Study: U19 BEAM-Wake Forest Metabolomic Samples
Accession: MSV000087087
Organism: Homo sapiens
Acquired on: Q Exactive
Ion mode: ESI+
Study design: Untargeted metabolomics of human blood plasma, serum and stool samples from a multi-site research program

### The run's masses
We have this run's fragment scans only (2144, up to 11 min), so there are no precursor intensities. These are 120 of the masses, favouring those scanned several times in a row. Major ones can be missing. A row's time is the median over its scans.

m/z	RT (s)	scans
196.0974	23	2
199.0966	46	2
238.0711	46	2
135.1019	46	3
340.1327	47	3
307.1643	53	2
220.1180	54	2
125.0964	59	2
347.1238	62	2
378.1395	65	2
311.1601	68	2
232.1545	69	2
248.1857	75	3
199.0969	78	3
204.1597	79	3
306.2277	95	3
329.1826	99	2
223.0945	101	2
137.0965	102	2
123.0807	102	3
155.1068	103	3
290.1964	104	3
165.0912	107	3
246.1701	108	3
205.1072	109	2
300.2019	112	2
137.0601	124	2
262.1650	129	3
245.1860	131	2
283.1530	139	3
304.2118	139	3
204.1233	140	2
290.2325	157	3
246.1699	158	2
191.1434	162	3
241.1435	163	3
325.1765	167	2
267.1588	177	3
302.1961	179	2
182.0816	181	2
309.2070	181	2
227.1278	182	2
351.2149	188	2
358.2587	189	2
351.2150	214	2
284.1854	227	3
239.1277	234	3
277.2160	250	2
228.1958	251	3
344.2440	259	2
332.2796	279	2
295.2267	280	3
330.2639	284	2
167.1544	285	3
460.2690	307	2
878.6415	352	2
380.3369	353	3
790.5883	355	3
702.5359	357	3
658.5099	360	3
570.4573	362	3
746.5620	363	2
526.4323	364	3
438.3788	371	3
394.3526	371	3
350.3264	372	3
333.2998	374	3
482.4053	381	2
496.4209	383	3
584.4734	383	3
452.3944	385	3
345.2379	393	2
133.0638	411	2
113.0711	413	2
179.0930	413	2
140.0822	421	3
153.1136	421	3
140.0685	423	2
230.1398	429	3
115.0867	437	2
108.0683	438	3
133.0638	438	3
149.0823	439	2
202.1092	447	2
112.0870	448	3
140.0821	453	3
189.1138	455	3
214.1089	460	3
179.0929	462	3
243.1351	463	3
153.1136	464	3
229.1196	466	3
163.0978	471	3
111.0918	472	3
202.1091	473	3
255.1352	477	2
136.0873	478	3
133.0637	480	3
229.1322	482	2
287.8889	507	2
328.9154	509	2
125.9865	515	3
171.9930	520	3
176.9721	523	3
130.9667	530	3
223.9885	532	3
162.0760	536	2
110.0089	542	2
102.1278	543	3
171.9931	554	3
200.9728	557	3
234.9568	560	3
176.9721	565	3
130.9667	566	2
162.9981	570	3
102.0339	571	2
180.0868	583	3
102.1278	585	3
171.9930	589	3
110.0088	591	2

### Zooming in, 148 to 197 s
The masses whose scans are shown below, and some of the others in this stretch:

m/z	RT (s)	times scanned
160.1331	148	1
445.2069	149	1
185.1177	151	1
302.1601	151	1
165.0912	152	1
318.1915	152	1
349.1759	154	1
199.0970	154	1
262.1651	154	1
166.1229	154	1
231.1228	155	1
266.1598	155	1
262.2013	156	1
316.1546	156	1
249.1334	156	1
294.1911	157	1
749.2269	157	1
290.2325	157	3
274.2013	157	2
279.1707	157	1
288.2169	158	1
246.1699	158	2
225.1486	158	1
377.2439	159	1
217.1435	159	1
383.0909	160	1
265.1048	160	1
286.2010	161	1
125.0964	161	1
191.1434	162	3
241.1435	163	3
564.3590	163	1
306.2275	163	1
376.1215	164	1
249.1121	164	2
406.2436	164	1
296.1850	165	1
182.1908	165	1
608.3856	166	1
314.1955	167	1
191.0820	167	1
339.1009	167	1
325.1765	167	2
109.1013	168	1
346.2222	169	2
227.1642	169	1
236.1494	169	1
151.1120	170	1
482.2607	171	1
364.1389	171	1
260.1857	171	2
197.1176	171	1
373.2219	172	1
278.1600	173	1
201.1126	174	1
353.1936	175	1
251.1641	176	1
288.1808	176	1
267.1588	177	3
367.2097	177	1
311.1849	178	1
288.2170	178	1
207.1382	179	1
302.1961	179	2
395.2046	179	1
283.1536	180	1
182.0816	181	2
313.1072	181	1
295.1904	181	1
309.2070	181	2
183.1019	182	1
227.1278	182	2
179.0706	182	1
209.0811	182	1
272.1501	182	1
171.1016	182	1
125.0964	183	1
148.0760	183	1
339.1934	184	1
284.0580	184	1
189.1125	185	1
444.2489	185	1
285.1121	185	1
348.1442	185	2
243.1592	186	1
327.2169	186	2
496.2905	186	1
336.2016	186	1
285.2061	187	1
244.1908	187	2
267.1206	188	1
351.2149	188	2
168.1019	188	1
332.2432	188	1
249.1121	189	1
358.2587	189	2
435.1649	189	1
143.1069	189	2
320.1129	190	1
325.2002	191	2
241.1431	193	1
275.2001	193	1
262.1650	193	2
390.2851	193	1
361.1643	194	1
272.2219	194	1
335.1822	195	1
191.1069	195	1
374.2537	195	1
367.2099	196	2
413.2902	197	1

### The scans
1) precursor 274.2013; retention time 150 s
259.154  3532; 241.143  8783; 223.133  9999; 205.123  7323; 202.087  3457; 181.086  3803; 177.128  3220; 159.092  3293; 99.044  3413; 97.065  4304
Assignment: Best ion formula, uncertain: C14H28NO4+. A better scan would help confirm this. Some main peaks are unassigned, so the spectrum may be mixed.

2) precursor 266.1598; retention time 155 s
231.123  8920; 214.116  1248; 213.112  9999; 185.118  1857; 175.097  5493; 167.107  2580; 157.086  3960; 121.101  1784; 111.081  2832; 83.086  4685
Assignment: Tentatively the lipid MG 8:1;O2 (C11H20O6, [M+NH4]+).
Fragment ions:
231.123 C11H19O5+
213.112 C11H17O4+
185.118 C10H17O3+
175.097 C8H15O4+
167.107 C10H15O2+
157.086 C8H13O3+
121.101 C9H13+
111.081 C7H11O+
83.086 C6H11+

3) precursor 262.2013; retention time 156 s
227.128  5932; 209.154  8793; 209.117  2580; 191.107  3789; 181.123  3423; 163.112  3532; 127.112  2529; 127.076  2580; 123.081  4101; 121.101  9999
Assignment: Likely formula C13H24O4 ([M+NH4]+, ion C13H28NO4+).
Fragment ions:
209.154 C13H21O2+
181.123 C11H17O2+
163.112 C11H15O+
127.112 C8H15O+
127.076 C7H11O2+
123.081 C8H11O+
121.101 C9H13+

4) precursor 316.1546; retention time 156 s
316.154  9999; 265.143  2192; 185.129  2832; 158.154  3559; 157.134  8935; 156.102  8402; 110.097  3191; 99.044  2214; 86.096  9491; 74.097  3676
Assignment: Small ions: 158.154 C9H20NO+, 157.134 C8H17N2O+, 156.102 C8H14NO2+, 110.097 C7H12N+, 99.044 C5H7O2+, 86.096 C5H12N+, 74.097 C4H12N+. Commonly read as 86.096 (leucine or isoleucine immonium), though other structures fit.

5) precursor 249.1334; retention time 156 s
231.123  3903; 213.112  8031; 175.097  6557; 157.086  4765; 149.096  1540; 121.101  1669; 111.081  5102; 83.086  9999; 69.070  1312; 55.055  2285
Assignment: Appears at about the same time as scan 2, and the two masses fit one molecule, C11H20O6, as [M+NH4]+ there and [M+H]+ here. Tentatively the lipid MG 8:1;O2 (C11H20O6, [M+H]+).
Fragment ions:
231.123 C11H19O5+
213.112 C11H17O4+
175.097 C8H15O4+
157.086 C8H13O3+
149.096 C10H13O+
121.101 C9H13+
111.081 C7H11O+
83.086 C6H11+
69.070 C5H9+
55.055 C4H7+

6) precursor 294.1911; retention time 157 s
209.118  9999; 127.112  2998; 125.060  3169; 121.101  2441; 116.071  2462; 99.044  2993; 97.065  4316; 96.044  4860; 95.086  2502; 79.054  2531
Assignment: Best ion formula, uncertain: C13H28NO6+.
Fragment ions:
209.118 C12H17O3+
127.112 C8H15O+
125.060 C7H9O2+
121.101 C9H13+
99.044 C5H7O2+
97.065 C6H9O+
95.086 C7H11+
79.054 C6H7+

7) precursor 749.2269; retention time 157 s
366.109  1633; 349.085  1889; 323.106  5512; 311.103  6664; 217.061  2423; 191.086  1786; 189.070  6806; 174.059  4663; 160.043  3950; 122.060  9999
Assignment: Likely formula C32H40N6O11S2 ([M+H]+, ion C32H41N6O11S2+).
Fragment ions:
323.106 C15H19N2O4S+
174.059 C7H12NO2S+
160.043 C6H10NO2S+
122.060 C7H8NO+
Possible structures for C32H40N6O11S2 [M+H]+ (probability):
CC1(C)SC(C(NC(=O)C(NC(=O)C(NC(=O)C(N)c2ccc(O)cc2)C2NC(C(=O)O)C(C)(C)S2)c2ccc(O)cc2)C(=O)O)NC1C(=O)O 0.35
CC1(C)SC(CNC(=O)C(NC(=O)C(NC(=O)C(NC(=O)O)c2ccc(O)cc2)C2NC(C(=O)O)C(C)(C)S2)c2ccc(O)cc2)NC1C(=O)O (in silico) 0.06
CC1(C)SC(CN(C(=O)O)C(=O)C(NC(=O)C(NC(=O)C(N)c2ccc(O)cc2)C2NC(C(=O)O)C(C)(C)S2)c2ccc(O)cc2)NC1C(=O)O (in silico) 0.03
not listed 0.56

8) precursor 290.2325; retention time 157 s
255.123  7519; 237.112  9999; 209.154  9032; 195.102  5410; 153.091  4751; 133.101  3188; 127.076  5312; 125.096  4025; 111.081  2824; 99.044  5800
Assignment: Best ion formula, uncertain: C15H32NO4+.
Fragment ions:
209.154 C13H21O2+
153.091 C9H13O2+
133.101 C10H13+
127.076 C7H11O2+
125.096 C8H13O+
111.081 C7H11O+
99.044 C5H7O2+

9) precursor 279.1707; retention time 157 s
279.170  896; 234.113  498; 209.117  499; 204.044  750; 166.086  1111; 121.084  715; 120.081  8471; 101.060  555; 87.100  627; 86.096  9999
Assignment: Tentatively H-Leu-Phe-OH, CC(C)CC(N)C(=O)NC(Cc1ccccc1)C(=O)O or a related isomer (C15H22N2O3, [M+H]+). Class: Carboxylic acids and derivatives.
Fragment ions:
279.170 C15H23N2O3+ (precursor)
234.113 C13H16NO3+
209.117 C12H17O3+
166.086 C9H12NO2+
120.081 C8H10N+
101.060 C5H9O2+
86.096 C5H12N+
Possible structures for C15H22N2O3 [M+H]+ (probability):
H-Leu-Phe-OH, CC(C)CC(N)C(=O)NC(Cc1ccccc1)C(=O)O 0.09
H-Phe-Leu-OH, CC(C)CC(NC(=O)C(N)Cc1ccccc1)C(=O)O 0.06
H-Ile-Phe, CCC(C)C(N)C(=O)NC(Cc1ccccc1)C(=O)O 0.05
not listed 0.80

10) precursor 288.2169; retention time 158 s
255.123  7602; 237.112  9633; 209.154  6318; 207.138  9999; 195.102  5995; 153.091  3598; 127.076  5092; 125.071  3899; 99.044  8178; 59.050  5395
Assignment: Best ion formula, uncertain: C15H30NO4+. A better scan would help confirm this.
Fragment ions:
209.154 C13H21O2+
207.138 C13H19O2+
153.091 C9H13O2+
127.076 C7H11O2+
99.044 C5H7O2+
59.050 C3H7O+

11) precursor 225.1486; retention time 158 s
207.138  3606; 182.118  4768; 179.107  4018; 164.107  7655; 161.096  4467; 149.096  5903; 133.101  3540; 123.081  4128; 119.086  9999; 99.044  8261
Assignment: Likely formula C13H20O3 ([M+H]+, ion C13H21O3+).
Fragment ions:
207.138 C13H19O2+
179.107 C11H15O2+
161.096 C11H13O+
149.096 C10H13O+
133.101 C10H13+
123.081 C8H11O+
119.086 C9H11+
99.044 C5H7O2+

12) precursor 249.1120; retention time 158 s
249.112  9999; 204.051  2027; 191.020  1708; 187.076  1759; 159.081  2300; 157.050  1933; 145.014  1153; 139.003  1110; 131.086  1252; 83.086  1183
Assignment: Best ion formula, uncertain: C14H17O4+.
Fragment ions:
249.112 C14H17O4+ (precursor)
187.076 C12H11O2+
159.081 C11H11O+
157.050 C7H9O4+
131.086 C10H11+
83.086 C6H11+

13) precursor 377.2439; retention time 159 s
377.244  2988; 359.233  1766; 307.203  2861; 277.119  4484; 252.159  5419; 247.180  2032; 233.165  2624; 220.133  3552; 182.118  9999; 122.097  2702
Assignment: Likely formula C21H32N2O4 ([M+H]+, ion C21H33N2O4+).
Fragment ions:
377.244 C21H33N2O4+ (precursor)
359.233 C21H31N2O3+
307.203 C17H27N2O3+
277.119 C14H17N2O4+
252.159 C14H22NO3+
247.180 C15H23N2O+
233.165 C14H21N2O+
220.133 C13H18NO2+
182.118 C10H16NO2+
122.097 C8H12N+

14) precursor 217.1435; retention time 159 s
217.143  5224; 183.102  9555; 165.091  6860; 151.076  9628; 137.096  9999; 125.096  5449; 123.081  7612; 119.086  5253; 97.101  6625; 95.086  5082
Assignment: Tentatively the lipid MG 8:1 (C11H20O4, [M+H]+).
Fragment ions:
217.143 C11H21O4+ (precursor)
183.102 C10H15O3+
165.091 C10H13O2+
151.076 C9H11O2+
137.096 C9H13O+
125.096 C8H13O+
123.081 C8H11O+
119.086 C9H11+
97.101 C7H13+
95.086 C7H11+

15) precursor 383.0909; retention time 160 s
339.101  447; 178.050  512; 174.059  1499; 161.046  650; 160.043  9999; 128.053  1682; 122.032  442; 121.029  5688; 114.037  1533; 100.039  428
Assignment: Likely formula C16H18N2O7S ([M+H]+, ion C16H19N2O7S+).
Fragment ions:
339.101 C15H19N2O5S+
178.050 C9H8NO3+
174.059 C7H12NO2S+
160.043 C6H10NO2S+
128.053 C6H10NS+
121.029 C7H5O2+
114.037 C5H8NS+
100.039 C4H6NO2+
Possible structures for C16H18N2O7S [M+H]+ (probability):
CC1(C)SC(C(NC(=O)C(=O)c2ccc(O)cc2)C(=O)O)NC1C(=O)O (in silico) 0.22
not listed 0.78

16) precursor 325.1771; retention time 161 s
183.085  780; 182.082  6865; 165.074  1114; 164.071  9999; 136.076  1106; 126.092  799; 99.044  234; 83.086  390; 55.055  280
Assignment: Best ion formula, uncertain: C16H25N2O5+. This spectrum alone may not be enough to confirm it.
Fragment ions:
182.082 C9H12NO3+
164.071 C9H10NO2+
136.076 C8H10NO+
126.092 C7H12NO+

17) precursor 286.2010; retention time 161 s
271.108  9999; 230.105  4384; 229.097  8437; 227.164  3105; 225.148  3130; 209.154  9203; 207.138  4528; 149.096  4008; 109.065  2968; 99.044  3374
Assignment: Best ion formula, uncertain: C15H28NO4+.
Fragment ions:
227.164 C13H23O3+
225.148 C13H21O3+
209.154 C13H21O2+
207.138 C13H19O2+
149.096 C10H13O+
109.065 C7H9O+
99.044 C5H7O2+

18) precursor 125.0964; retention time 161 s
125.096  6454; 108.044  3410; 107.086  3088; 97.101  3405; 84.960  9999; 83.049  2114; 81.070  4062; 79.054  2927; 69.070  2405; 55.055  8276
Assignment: Best ion formula, uncertain: C8H13O+. Possibly formed in the source.
Fragment ions:
125.096 C8H13O+ (precursor)
107.086 C8H11+
97.101 C7H13+
83.049 C5H7O+
81.070 C6H9+
79.054 C6H7+
69.070 C5H9+
55.055 C4H7+

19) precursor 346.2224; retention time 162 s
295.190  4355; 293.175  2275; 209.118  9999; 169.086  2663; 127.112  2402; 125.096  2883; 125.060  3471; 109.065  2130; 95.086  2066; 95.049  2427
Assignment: Likely formula C17H28O6 ([M+NH4]+, ion C17H32NO6+). A better scan would help confirm this.
Fragment ions:
293.175 C17H25O4+
169.086 C9H13O3+
127.112 C8H15O+
125.096 C8H13O+
125.060 C7H9O2+
109.065 C7H9O+
95.086 C7H11+
95.049 C6H7O+

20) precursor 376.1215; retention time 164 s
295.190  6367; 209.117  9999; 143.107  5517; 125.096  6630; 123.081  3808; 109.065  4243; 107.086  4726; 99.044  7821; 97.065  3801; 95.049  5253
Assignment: Candidate ion formulas, none certain: C19H22NO5S+ 0.76. Top candidate: [M+H]+ of C19H21NO5S. Assuming C19H22NO5S+: fragments: 209.117 C12H17O3+, 143.107 C8H15O2+, 125.096 C8H13O+, 123.081 C8H11O+, 109.065 C7H9O+, 107.086 C8H11+, 99.044 C5H7O2+, 97.065 C6H9O+, 95.049 C6H7O+.

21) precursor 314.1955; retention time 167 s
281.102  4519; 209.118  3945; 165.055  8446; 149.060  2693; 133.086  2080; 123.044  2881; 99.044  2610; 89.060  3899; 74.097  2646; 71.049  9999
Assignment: Composition C16H28NO5+; not identified further.
Fragment ions:
209.118 C12H17O3+
165.055 C9H9O3+
149.060 C9H9O2+
133.086 C6H13O3+
123.044 C7H7O2+
99.044 C5H7O2+
89.060 C4H9O2+
71.049 C4H7O+

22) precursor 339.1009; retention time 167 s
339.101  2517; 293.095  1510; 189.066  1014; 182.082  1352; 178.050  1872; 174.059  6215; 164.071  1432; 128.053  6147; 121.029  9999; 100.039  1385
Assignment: Likely formula C15H18N2O5S ([M+H]+, ion C15H19N2O5S+). Class: Carboxylic acids and derivatives.
Fragment ions:
339.101 C15H19N2O5S+ (precursor)
293.095 C14H17N2O3S+
189.066 C10H9N2O2+
182.082 C9H12NO3+
178.050 C9H8NO3+
174.059 C7H12NO2S+
164.071 C9H10NO2+
128.053 C6H10NS+
121.029 C7H5O2+
100.039 C4H6NO2+
Possible structures for C15H18N2O5S [M+H]+ (probability):
CC1(C)SC(CNC(=O)C(=O)c2ccc(O)cc2)NC1C(=O)O (in silico) 0.12
CC1(C)SC(C(C=O)NC(=O)c2ccccc2O)NC1C(=O)O (in silico) 0.04
not listed 0.84

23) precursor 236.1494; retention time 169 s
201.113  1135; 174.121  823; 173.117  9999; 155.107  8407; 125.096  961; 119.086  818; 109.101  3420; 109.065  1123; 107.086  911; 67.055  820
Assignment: Likely formula C10H18O5 ([M+NH4]+, ion C10H22NO5+).
Fragment ions:
201.113 C10H17O4+
173.117 C9H17O3+
155.107 C9H15O2+
125.096 C8H13O+
119.086 C9H11+
109.101 C8H13+
109.065 C7H9O+
107.086 C8H11+
67.055 C5H7+
Possible structures for C10H18O5 [M+NH4]+ (probability):
2-Hydroxydecanedioic acid, O=C(O)CCCCCCCC(O)C(=O)O 0.32
not listed 0.68

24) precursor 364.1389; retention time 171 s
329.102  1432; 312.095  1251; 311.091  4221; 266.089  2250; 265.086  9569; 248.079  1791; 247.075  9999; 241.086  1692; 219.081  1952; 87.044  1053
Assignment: Likely formula C18H18O7 ([M+NH4]+, ion C18H22NO7+).
Fragment ions:
329.102 C18H17O6+
311.091 C18H15O5+
265.086 C17H13O3+
247.075 C17H11O2+
241.086 C15H13O3+
219.081 C16H11O+
87.044 C4H7O2+

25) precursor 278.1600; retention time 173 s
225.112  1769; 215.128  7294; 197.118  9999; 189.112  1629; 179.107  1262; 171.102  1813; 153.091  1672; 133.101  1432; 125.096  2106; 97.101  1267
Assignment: Likely formula C12H20O6 ([M+NH4]+, ion C12H24NO6+).
Fragment ions:
225.112 C12H17O4+
215.128 C11H19O4+
197.118 C11H17O3+
189.112 C9H17O4+
179.107 C11H15O2+
171.102 C9H15O3+
153.091 C9H13O2+
133.101 C10H13+
125.096 C8H13O+
97.101 C7H13+
Possible structures for C12H20O6 [M+NH4]+ (probability):
O=C(O)CCCCCCCC(=O)CC(O)C(=O)O (in silico) 0.14
8-[(2S,4S)-2,4-dihydroxy-3-oxooxolan-2-yl]octanoic acid, O=C(O)CCCCCCCC1(O)OCC(O)C1=O 0.09
not listed 0.77

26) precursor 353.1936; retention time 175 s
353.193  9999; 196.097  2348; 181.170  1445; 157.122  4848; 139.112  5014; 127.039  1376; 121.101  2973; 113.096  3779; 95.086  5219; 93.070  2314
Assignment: Small ions: 157.122 C9H17O2+, 139.112 C9H15O+, 127.039 C6H7O3+, 121.101 C9H13+, 113.096 C7H13O+, 95.086 C7H11+, 93.070 C7H9+.

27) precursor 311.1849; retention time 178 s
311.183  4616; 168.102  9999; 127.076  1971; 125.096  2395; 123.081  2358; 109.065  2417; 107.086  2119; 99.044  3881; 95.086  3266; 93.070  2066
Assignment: Best ion formula, uncertain: C17H27O5+. A better scan would help confirm this.
Fragment ions:
311.183 C17H27O5+ (precursor)
127.076 C7H11O2+
125.096 C8H13O+
123.081 C8H11O+
109.065 C7H9O+
107.086 C8H11+
99.044 C5H7O2+
95.086 C7H11+
93.070 C7H9+

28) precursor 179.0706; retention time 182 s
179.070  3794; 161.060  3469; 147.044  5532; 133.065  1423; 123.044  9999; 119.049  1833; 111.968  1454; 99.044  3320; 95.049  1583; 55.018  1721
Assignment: Composition C10H11O3+; not identified further.
Fragment ions:
179.070 C10H11O3+ (precursor)
161.060 C10H9O2+
147.044 C9H7O2+
133.065 C9H9O+
123.044 C7H7O2+
119.049 C8H7O+
99.044 C5H7O2+
95.049 C6H7O+
55.018 C3H3O+

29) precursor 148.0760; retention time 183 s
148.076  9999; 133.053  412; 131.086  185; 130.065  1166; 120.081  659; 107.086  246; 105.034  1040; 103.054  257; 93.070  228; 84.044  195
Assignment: Likely formula C9H9NO ([M+H]+, ion C9H10NO+).
Fragment ions:
148.076 C9H10NO+ (precursor)
133.053 C8H7NO+•
130.065 C9H8N+
120.081 C8H10N+
105.034 C7H5O+
103.054 C8H7+
93.070 C7H9+
84.044 C4H6NO+
Possible structures for C9H9NO [M+H]+ (probability):
3-methyl-2-oxindole, CC1C(O)=Nc2ccccc21 0.12
not listed 0.88

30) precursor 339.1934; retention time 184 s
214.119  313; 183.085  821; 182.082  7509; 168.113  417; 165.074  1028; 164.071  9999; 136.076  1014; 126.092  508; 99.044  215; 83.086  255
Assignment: Small ions: 136.076 C8H10NO+, 126.092 C7H12NO+.

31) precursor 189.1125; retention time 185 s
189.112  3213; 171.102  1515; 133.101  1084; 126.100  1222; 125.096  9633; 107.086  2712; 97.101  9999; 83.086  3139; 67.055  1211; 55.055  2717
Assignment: Likely formula C9H16O4 ([M+H]+, ion C9H17O4+). Class: Fatty Acyls.
Fragment ions:
189.112 C9H17O4+ (precursor)
171.102 C9H15O3+
125.096 C8H13O+
107.086 C8H11+
97.101 C7H13+
83.086 C6H11+
67.055 C5H7+
55.055 C4H7+
Possible structures for C9H16O4 [M+H]+ (probability):
Azelaic acid, O=C(O)CCCCCCCC(=O)O 0.25
3-ethylheptanedioic acid, CCC(CCCC(=O)O)CC(=O)O 0.03
3,4-dimethylheptanedioic acid, CC(CCC(=O)O)C(C)CC(=O)O 0.03
not listed 0.69

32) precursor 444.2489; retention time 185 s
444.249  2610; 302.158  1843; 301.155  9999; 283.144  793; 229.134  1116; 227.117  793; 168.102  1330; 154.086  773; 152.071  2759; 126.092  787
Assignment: Likely formula C24H33N3O5 ([M+H]+, ion C24H34N3O5+). Class: Tetrapyrroles and derivatives.
Fragment ions:
444.249 C24H34N3O5+ (precursor)
301.155 C17H21N2O3+
283.144 C17H19N2O2+
229.134 C14H17N2O+
227.117 C14H15N2O+
168.102 C9H14NO2+
154.086 C8H12NO2+
152.071 C8H10NO2+
126.092 C7H12NO+

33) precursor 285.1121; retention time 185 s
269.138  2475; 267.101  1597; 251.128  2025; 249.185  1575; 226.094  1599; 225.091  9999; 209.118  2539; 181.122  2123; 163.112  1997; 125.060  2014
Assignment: Likely formula C17H16O4 ([M+H]+, ion C17H17O4+).
Fragment ions:
267.101 C17H15O3+
225.091 C15H13O2+
125.060 C7H9O2+

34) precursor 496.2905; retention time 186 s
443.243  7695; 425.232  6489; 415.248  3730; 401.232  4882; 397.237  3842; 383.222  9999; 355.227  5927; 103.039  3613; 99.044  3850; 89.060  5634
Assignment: Likely formula C26H38O8 ([M+NH4]+, ion C26H42NO8+).
Fragment ions:
443.243 C26H35O6+
425.232 C26H33O5+
415.248 C25H35O5+
401.232 C24H33O5+
397.237 C25H33O4+
383.222 C24H31O4+
355.227 C23H31O3+
103.039 C4H7O3+
99.044 C5H7O2+
89.060 C4H9O2+
Possible structures for C26H38O8 [M+NH4]+ (probability):
C=C1CC2C(C)(CCC(=O)O)C(C(C)(C)O)CCC2(C)C2C(=O)OC(C)(C(=O)OC)C(=O)C12C 0.11
C=C1CC2C(C)(CCC(=O)O)C(C(C)(C)O)CCC2(C)C2(C(=O)OC)C(=O)C(C)(O)C(=O)C12C 0.06
not listed 0.83

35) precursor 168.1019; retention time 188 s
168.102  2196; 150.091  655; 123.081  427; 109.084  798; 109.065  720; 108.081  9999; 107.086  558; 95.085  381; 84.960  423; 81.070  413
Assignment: Composition C9H14NO2+; not identified further.
Fragment ions:
168.102 C9H14NO2+ (precursor)
150.091 C9H12NO+
123.081 C8H11O+
109.065 C7H9O+
108.081 C7H10N+
107.086 C8H11+
81.070 C6H9+

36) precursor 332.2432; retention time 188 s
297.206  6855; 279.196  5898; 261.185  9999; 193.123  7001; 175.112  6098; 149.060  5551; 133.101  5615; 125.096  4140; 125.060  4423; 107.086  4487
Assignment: Likely formula C17H30O5 ([M+NH4]+, ion C17H34NO5+).
Fragment ions:
297.206 C17H29O4+
279.196 C17H27O3+
261.185 C17H25O2+
175.112 C12H15O+
149.060 C9H9O2+
133.101 C10H13+
125.096 C8H13O+
125.060 C7H9O2+
107.086 C8H11+

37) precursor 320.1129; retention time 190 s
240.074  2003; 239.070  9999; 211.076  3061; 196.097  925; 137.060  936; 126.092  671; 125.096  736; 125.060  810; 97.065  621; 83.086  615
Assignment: Composition C16H18NO6+; not identified further.
Fragment ions:
239.070 C15H11O3+
211.076 C14H11O2+
196.097 C10H14NO3+
137.060 C8H9O2+
125.096 C8H13O+
125.060 C7H9O2+
97.065 C6H9O+
83.086 C6H11+

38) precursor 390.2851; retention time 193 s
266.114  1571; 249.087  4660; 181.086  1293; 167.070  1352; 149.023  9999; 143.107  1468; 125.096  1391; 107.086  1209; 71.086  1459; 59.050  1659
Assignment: Composition C20H40NO6+; not identified further.
Fragment ions:
181.086 C10H13O3+
167.070 C9H11O3+
149.023 C8H5O3+
143.107 C8H15O2+
125.096 C8H13O+
107.086 C8H11+
71.086 C5H11+
59.050 C3H7O+

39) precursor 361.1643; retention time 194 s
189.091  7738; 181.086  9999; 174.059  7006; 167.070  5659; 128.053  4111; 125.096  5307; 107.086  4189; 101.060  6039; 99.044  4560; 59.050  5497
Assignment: Composition C20H25O6+; not identified further.
Fragment ions:
189.091 C12H13O2+
181.086 C10H13O3+
167.070 C9H11O3+
125.096 C8H13O+
107.086 C8H11+
101.060 C5H9O2+
99.044 C5H7O2+
59.050 C3H7O+

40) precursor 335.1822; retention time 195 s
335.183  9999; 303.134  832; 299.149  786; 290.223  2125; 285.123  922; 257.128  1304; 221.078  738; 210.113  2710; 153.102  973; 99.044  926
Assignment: Best ion formula, uncertain: C17H28NaO5+. This ion alone may not settle the call.

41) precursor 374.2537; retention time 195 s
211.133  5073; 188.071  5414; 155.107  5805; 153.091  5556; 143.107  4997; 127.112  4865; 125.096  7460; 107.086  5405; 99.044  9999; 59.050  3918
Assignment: Composition C19H36NO6+; not identified further.
Fragment ions:
211.133 C12H19O3+
188.071 C11H10NO2+
155.107 C9H15O2+
153.091 C9H13O2+
143.107 C8H15O2+
127.112 C8H15O+
125.096 C8H13O+
107.086 C8H11+
99.044 C5H7O2+
59.050 C3H7O+

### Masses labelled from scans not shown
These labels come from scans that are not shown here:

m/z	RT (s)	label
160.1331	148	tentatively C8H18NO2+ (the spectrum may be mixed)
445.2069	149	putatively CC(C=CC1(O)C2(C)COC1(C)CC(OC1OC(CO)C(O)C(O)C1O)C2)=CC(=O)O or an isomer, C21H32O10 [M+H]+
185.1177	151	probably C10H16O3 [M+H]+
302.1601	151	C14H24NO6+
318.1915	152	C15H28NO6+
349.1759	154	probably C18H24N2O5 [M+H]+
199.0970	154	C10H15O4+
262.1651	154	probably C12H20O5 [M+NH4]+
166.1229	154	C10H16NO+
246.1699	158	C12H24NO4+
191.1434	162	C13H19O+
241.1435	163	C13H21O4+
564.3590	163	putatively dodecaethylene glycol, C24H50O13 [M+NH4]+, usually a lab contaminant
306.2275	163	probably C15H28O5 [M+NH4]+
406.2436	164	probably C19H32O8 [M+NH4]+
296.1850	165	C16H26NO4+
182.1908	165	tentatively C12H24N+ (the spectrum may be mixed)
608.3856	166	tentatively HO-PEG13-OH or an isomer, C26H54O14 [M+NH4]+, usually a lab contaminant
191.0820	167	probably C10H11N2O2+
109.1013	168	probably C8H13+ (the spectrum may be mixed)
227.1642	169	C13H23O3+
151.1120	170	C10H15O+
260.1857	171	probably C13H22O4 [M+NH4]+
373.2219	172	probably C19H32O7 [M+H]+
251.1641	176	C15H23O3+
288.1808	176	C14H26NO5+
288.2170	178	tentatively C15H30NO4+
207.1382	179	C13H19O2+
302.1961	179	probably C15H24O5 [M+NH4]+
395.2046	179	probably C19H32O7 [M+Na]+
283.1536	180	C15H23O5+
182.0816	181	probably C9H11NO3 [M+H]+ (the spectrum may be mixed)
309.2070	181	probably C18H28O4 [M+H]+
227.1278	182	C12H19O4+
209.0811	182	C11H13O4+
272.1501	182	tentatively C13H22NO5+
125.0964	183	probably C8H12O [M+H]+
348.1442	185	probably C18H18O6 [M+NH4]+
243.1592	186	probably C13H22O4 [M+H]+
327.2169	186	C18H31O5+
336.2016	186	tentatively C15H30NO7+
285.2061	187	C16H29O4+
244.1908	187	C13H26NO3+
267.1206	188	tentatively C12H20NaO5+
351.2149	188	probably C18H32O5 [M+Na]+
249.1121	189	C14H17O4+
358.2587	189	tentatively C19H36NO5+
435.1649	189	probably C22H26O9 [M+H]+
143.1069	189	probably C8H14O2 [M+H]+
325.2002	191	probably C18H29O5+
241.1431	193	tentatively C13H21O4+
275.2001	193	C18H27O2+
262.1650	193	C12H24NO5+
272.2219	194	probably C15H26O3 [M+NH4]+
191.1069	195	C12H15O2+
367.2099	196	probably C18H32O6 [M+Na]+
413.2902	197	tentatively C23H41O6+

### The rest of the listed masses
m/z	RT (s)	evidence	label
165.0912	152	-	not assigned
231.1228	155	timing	probably [M+H-H2O]+ of the molecule that gives 249.1334 (tentatively MG 8:1;O2)
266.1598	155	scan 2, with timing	probably [M+NH4]+ of the molecule that gives 249.1334 (tentatively MG 8:1;O2)
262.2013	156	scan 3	probably C13H24O4 [M+NH4]+
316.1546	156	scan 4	not assigned
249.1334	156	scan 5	tentatively MG 8:1;O2, C11H20O6 [M+H]+
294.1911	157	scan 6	tentatively C13H28NO6+
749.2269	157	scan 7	probably C32H40N6O11S2 [M+H]+
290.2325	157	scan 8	tentatively C15H32NO4+
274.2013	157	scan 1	tentatively C14H28NO4+ (the spectrum may be mixed)
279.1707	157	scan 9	tentatively H-Leu-Phe-OH or an isomer, C15H22N2O3 [M+H]+
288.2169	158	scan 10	tentatively C15H30NO4+
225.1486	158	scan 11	probably C13H20O3 [M+H]+
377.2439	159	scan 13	probably C21H32N2O4 [M+H]+
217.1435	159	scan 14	tentatively MG 8:1, C11H20O4 [M+H]+
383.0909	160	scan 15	probably C16H18N2O7S [M+H]+
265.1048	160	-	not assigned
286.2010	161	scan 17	tentatively C15H28NO4+
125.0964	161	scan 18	tentatively C8H13O+
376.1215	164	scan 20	not assigned
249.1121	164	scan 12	tentatively C14H17O4+
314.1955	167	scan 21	C16H28NO5+
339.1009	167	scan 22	probably C15H18N2O5S [M+H]+
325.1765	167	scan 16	tentatively C16H25N2O5+
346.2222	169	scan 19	probably C17H28O6 [M+NH4]+
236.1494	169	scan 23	probably C10H18O5 [M+NH4]+
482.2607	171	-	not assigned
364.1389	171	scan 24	probably C18H18O7 [M+NH4]+
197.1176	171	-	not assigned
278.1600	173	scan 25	probably C12H20O6 [M+NH4]+
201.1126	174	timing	probably [M+H-H2O]+ of the molecule that gives 236.1494 (C10H18O5)
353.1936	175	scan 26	not assigned
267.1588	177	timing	probably [M+H-H2O]+ of the molecule that gives 302.1961 (C15H24O5)
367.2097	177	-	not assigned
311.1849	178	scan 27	tentatively C17H27O5+
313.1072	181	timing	probably [M+H-H2O]+ of the molecule that gives 348.1442 (C18H18O6)
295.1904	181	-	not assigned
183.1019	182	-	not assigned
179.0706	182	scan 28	C10H11O3+
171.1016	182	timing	probably [M+H-H2O]+ of the molecule that gives 189.1125 (C9H16O4)
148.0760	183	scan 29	probably C9H9NO [M+H]+
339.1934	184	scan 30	not assigned
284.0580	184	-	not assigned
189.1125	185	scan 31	probably C9H16O4 [M+H]+
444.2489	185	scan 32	probably C24H33N3O5 [M+H]+
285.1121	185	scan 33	probably C17H16O4 [M+H]+
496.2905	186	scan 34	probably C26H38O8 [M+NH4]+
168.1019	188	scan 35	C9H14NO2+
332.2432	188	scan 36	probably C17H30O5 [M+NH4]+
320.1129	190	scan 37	C16H18NO6+
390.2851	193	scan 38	C20H40NO6+
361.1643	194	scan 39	C20H25O6+
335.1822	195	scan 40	tentatively C17H28NaO5+
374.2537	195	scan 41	C19H36NO6+

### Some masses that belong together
- At 156 s, 3 masses probably come from one molecule, tentatively MG 8:1;O2 (C11H20O6): 249.1334 [M+H]+, 266.1598 [M+NH4]+ and 231.1228 [M+H-H2O]+.
- At 169 s, 2 masses probably come from one molecule, C10H18O5: 236.1494 [M+NH4]+ and 201.1126 [M+H-H2O]+.
- At 179 s, 2 masses probably come from one molecule, C15H24O5: 302.1961 [M+NH4]+ and 267.1588 [M+H-H2O]+.
- At 185 s, 2 masses probably come from one molecule, C9H16O4: 189.1125 [M+H]+ and 171.1016 [M+H-H2O]+.
- At 185 s, 2 masses probably come from one molecule, C18H18O6: 348.1442 [M+NH4]+ and 313.1072 [M+H-H2O]+.